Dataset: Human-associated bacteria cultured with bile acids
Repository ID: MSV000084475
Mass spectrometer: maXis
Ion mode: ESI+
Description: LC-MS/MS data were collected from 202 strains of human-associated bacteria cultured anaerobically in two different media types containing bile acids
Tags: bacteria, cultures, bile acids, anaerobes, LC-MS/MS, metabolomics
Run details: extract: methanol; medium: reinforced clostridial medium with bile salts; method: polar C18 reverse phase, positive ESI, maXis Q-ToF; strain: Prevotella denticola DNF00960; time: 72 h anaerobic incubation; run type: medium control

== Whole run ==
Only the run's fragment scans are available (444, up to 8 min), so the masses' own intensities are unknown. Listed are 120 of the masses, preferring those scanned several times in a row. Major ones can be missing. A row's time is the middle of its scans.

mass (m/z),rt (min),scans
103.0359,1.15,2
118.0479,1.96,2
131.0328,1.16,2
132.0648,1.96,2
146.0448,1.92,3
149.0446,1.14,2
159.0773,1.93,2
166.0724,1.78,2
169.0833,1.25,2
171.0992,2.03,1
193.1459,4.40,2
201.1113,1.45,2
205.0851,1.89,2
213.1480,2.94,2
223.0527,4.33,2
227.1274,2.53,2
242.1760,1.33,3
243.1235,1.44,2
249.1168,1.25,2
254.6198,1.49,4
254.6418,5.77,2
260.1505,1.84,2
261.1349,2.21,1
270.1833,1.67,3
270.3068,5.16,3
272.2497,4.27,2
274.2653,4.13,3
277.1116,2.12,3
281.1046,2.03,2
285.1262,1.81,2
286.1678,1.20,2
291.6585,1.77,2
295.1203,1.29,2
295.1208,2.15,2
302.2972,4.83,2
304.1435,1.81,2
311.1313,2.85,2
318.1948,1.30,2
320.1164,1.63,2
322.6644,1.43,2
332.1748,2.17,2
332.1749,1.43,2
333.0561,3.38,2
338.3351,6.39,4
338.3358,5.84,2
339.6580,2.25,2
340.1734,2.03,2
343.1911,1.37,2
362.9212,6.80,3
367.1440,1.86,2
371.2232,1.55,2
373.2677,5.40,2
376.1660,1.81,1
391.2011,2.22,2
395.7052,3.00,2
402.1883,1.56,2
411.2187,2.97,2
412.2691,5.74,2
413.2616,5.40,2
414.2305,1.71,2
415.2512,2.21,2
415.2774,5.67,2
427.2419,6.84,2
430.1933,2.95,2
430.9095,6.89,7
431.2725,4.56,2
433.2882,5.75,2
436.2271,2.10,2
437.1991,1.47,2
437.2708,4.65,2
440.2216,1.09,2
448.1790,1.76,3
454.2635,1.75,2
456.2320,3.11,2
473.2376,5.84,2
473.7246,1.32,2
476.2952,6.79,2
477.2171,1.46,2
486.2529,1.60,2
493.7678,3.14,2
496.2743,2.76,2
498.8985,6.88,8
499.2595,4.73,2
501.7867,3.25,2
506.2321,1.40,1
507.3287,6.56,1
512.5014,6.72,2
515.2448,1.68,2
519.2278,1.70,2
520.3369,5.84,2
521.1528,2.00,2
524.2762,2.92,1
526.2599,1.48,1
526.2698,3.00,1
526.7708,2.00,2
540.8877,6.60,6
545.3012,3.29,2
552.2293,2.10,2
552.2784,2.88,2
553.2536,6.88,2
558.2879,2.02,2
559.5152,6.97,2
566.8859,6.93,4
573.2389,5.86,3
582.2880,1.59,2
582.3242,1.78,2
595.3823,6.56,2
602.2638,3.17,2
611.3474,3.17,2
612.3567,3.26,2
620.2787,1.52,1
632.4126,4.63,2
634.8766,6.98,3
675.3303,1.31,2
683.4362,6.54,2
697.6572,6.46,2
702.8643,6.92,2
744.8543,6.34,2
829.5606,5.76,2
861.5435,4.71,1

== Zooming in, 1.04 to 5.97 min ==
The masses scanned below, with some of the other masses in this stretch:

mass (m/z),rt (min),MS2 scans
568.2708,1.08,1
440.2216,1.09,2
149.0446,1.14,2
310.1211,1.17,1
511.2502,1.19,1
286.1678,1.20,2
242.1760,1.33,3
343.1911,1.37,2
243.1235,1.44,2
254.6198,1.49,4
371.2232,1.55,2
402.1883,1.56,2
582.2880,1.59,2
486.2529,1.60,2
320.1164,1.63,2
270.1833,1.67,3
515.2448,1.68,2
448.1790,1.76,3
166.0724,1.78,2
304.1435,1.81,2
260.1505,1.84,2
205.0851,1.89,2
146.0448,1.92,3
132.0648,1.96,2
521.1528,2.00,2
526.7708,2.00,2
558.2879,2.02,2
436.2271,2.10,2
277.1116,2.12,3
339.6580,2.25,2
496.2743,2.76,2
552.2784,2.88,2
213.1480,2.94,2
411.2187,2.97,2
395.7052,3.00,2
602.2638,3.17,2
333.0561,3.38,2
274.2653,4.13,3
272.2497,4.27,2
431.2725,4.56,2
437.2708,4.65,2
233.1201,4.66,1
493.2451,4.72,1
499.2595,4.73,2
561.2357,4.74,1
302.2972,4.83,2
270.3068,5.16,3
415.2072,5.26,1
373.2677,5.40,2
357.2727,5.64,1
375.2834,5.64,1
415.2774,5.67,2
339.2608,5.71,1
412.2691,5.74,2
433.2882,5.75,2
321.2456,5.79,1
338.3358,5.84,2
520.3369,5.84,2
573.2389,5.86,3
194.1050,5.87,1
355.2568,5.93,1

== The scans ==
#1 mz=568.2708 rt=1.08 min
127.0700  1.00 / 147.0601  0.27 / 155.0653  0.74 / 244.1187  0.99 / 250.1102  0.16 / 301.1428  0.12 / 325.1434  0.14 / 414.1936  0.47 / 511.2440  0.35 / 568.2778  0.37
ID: Ion formula probably C24H38N7O9+. A better scan would help confirm this. Estimated probability 0.61.
Fragment ions: 155.0653 C3H11N2O5+ | 250.1102 C16H14N2O+• | 301.1428 C18H21O4+ | 414.1936 C12H28N7O9+ | 568.2778 C24H38N7O9+ precursor

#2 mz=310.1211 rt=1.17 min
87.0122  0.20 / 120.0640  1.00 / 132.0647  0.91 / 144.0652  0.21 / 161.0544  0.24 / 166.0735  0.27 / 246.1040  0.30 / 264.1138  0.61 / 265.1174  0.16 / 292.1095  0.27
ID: Losses from the precursor: H2O to 292.1095, CH2O2 + H2O to 246.1040. Fragments with one fitting formula: 144.0652 C6H10NO3+, 132.0647 C5H10NO3+.

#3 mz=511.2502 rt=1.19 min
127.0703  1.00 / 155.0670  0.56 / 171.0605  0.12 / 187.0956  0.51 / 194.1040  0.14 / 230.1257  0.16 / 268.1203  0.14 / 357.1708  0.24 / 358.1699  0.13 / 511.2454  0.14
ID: Ion formula C22H35N6O8+; adduct and structure open. A better scan would help confirm this. Estimated probability 0.91.
Fragment ions: 171.0605 C3H11N2O6+ | 187.0956 C9H15O4+ | 194.1040 C8H12N5O+ | 230.1257 C8H16N5O3+ | 268.1203 C14H14N5O+ | 358.1699 C14H24N5O6+ | 511.2454 C22H35N6O8+ precursor

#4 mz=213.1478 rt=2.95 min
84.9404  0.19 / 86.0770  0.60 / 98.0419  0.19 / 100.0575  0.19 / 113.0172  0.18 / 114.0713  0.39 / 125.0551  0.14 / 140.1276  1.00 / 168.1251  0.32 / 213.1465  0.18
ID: Losses from the precursor: CH3NO to 168.1251.

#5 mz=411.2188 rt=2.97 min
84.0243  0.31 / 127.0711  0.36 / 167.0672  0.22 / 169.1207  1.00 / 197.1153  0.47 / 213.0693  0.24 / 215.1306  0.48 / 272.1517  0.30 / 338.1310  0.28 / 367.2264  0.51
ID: Ion C23H28FN4O2+, likely [M+H]+ of C23H27FN4O2; structure open. A better scan would help confirm this. Estimated probability 0.82.
Fragment ions: 84.0243 C4H3FN+ | 197.1153 C9H15N3O2+• | 213.0693 C17H9+ | 215.1306 C9H16FN4O+ | 272.1517 C16H20N2O2+• | 338.1310 C19H17FN3O2+ loss of C4H11N
Structure candidates for C23H27FN4O2 [M+H]+, most likely first: Famitinib, CCN(CC)CCN1CCc2[nH]c(C=C3C(=O)Nc4ccc(F)cc43)c(C)c2C1=O (37%) | other (63%)

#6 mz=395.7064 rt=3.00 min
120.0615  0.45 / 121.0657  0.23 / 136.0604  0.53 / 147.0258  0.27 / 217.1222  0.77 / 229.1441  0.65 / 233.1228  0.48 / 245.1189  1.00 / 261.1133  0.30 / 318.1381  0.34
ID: Fragments with one fitting formula: 121.0657 C8H9O+.

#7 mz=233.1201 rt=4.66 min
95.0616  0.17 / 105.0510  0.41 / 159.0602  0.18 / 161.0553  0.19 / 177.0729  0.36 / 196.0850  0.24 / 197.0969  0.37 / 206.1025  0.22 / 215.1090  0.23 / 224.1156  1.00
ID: Losses from the precursor: H2O to 215.1090.

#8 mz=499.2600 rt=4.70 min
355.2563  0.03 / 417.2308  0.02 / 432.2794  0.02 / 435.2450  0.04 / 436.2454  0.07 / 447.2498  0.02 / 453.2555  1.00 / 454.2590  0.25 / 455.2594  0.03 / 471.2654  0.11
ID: Losses from the precursor: CO to 471.2654, CH2O2 to 453.2555.

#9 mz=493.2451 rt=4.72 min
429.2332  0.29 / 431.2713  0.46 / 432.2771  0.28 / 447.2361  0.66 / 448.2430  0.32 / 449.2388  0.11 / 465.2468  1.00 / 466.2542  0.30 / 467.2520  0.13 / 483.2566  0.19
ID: Ion formula probably C27H33N4O5+. A better scan would help confirm this.

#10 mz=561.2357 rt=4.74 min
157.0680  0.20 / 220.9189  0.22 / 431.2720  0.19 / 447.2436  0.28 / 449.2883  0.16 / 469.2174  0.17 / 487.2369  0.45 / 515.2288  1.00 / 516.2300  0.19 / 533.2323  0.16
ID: Ion formula probably C29H37O11+. A better scan would help confirm this. Some main peaks are unassigned, so the spectrum may be mixed.

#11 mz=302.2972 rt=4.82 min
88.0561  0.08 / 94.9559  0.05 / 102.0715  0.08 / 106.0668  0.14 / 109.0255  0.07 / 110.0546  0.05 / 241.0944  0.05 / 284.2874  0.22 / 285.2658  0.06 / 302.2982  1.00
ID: Losses from the precursor: H2O to 284.2874.

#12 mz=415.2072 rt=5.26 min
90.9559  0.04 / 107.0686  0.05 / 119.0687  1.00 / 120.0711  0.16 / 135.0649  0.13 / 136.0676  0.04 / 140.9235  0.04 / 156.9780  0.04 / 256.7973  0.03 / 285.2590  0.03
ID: Ion formula probably C22H32NaO6+. A better scan would help confirm this.

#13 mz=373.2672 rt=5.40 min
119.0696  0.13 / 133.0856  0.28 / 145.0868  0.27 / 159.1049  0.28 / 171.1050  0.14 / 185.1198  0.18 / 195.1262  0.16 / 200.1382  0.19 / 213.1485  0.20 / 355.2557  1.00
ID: Ion formula probably C19H37N2O5+. A better scan would help confirm this. Estimated probability 0.65.
Fragment ions: 119.0696 C5H11O3+ | 145.0868 C7H13O3+ | 159.1049 C11H13N+• | 171.1050 C12H13N+• | 185.1198 C13H15N+• | 195.1262 C11H17NO2+• | 213.1485 C12H21O3+
Structure candidates for C19H36N2O5 [M+H]+, most likely first: Lipoxamycin, CC(C)CCCC(=O)CCCCCCC(=O)CCN(O)C(=O)C(N)CO (27%) | 2-amino-N-(3,10-dioxohexadecyl)-N,3-dihydroxypropanamide, CCCCCCC(=O)CCCCCCC(=O)CCN(O)C(=O)C(N)CO (9%) | other (64%)

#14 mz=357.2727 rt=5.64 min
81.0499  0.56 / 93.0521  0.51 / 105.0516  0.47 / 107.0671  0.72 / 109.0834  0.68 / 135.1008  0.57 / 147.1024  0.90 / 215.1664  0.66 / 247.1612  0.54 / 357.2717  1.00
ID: Fragments with one fitting formula: 147.1024 C7H15O3+, 135.1008 C6H15O3+.

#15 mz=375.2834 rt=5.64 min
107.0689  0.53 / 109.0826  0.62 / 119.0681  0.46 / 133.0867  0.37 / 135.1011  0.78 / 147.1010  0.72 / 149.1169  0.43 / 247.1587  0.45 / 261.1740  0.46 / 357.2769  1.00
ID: Fragments with one fitting formula: 149.1169 C7H17O3+, 135.1011 C6H15O3+, 133.0867 C6H13O3+. Commonly read as 133.0867 (polyethylene glycol unit), though other structures fit.

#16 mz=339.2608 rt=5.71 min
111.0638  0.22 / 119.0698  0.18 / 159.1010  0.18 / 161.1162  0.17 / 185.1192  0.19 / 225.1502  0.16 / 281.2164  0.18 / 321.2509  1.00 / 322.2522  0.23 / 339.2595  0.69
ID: Losses from the precursor: H2O to 321.2509. Fragments with one fitting formula: 119.0698 C5H11O3+.

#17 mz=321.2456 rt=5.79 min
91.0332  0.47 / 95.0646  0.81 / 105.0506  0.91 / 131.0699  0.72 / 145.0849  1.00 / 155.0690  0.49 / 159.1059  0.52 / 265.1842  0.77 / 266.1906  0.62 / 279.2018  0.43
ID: Losses from the precursor: C4H8 to 265.1842.

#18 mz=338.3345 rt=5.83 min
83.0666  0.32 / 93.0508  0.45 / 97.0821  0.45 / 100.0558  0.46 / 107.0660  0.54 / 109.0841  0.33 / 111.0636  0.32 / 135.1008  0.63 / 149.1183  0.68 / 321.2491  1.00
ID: Fragments with one fitting formula: 135.1008 C6H15O3+.

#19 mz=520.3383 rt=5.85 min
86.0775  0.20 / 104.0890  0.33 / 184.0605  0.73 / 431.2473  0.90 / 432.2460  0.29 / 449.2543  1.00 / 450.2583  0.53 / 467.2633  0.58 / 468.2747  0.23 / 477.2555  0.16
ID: Ion formula C26H51NO7P+; adduct and structure open. A better scan would help confirm this.

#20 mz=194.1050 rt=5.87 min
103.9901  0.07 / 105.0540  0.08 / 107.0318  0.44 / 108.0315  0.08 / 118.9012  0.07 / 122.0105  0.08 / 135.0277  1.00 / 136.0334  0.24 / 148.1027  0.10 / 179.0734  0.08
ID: Not annotated.

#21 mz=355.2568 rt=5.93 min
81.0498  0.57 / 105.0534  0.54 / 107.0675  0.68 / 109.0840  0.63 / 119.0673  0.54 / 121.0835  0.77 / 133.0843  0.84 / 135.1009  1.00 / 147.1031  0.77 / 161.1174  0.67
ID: Fragments with one fitting formula: 161.1174 C8H17O3+, 135.1009 C6H15O3+.

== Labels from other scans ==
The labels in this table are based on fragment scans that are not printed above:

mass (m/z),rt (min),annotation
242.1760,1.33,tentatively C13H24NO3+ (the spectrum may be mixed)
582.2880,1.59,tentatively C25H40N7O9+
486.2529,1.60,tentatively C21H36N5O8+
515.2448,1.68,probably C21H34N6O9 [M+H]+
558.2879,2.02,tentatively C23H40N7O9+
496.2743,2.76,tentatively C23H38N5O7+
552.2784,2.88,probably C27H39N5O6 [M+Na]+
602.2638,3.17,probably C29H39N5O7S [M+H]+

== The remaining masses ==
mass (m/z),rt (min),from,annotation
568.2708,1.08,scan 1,tentatively C24H38N7O9+
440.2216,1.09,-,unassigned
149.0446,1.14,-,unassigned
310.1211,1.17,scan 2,unassigned
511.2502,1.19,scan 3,probably C22H35N6O8+
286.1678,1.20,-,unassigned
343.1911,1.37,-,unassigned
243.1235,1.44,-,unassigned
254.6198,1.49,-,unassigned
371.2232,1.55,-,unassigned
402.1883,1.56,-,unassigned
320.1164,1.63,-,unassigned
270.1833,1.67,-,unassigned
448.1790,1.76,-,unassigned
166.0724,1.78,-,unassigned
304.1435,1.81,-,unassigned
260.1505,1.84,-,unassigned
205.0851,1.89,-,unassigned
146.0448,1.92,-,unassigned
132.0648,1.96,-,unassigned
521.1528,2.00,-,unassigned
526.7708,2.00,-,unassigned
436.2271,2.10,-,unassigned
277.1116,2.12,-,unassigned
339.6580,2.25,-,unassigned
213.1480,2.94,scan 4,unassigned
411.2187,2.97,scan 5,probably C23H27FN4O2 [M+H]+
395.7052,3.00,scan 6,unassigned
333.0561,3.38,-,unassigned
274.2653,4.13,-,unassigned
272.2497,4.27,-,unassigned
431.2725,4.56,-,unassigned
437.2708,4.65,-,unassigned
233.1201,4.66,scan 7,unassigned
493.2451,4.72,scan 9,tentatively C27H33N4O5+
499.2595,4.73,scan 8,unassigned
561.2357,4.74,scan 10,tentatively C29H37O11+ (the spectrum may be mixed)
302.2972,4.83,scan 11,unassigned
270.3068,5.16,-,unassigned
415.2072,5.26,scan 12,tentatively C22H32NaO6+
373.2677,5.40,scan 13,tentatively C19H37N2O5+
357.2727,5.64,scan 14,unassigned
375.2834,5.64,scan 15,unassigned
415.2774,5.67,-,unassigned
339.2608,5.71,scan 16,unassigned
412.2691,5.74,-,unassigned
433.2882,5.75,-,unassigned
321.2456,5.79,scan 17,unassigned
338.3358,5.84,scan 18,unassigned
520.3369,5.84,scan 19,probably C26H51NO7P+
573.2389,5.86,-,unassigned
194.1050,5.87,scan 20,unassigned
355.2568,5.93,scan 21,unassigned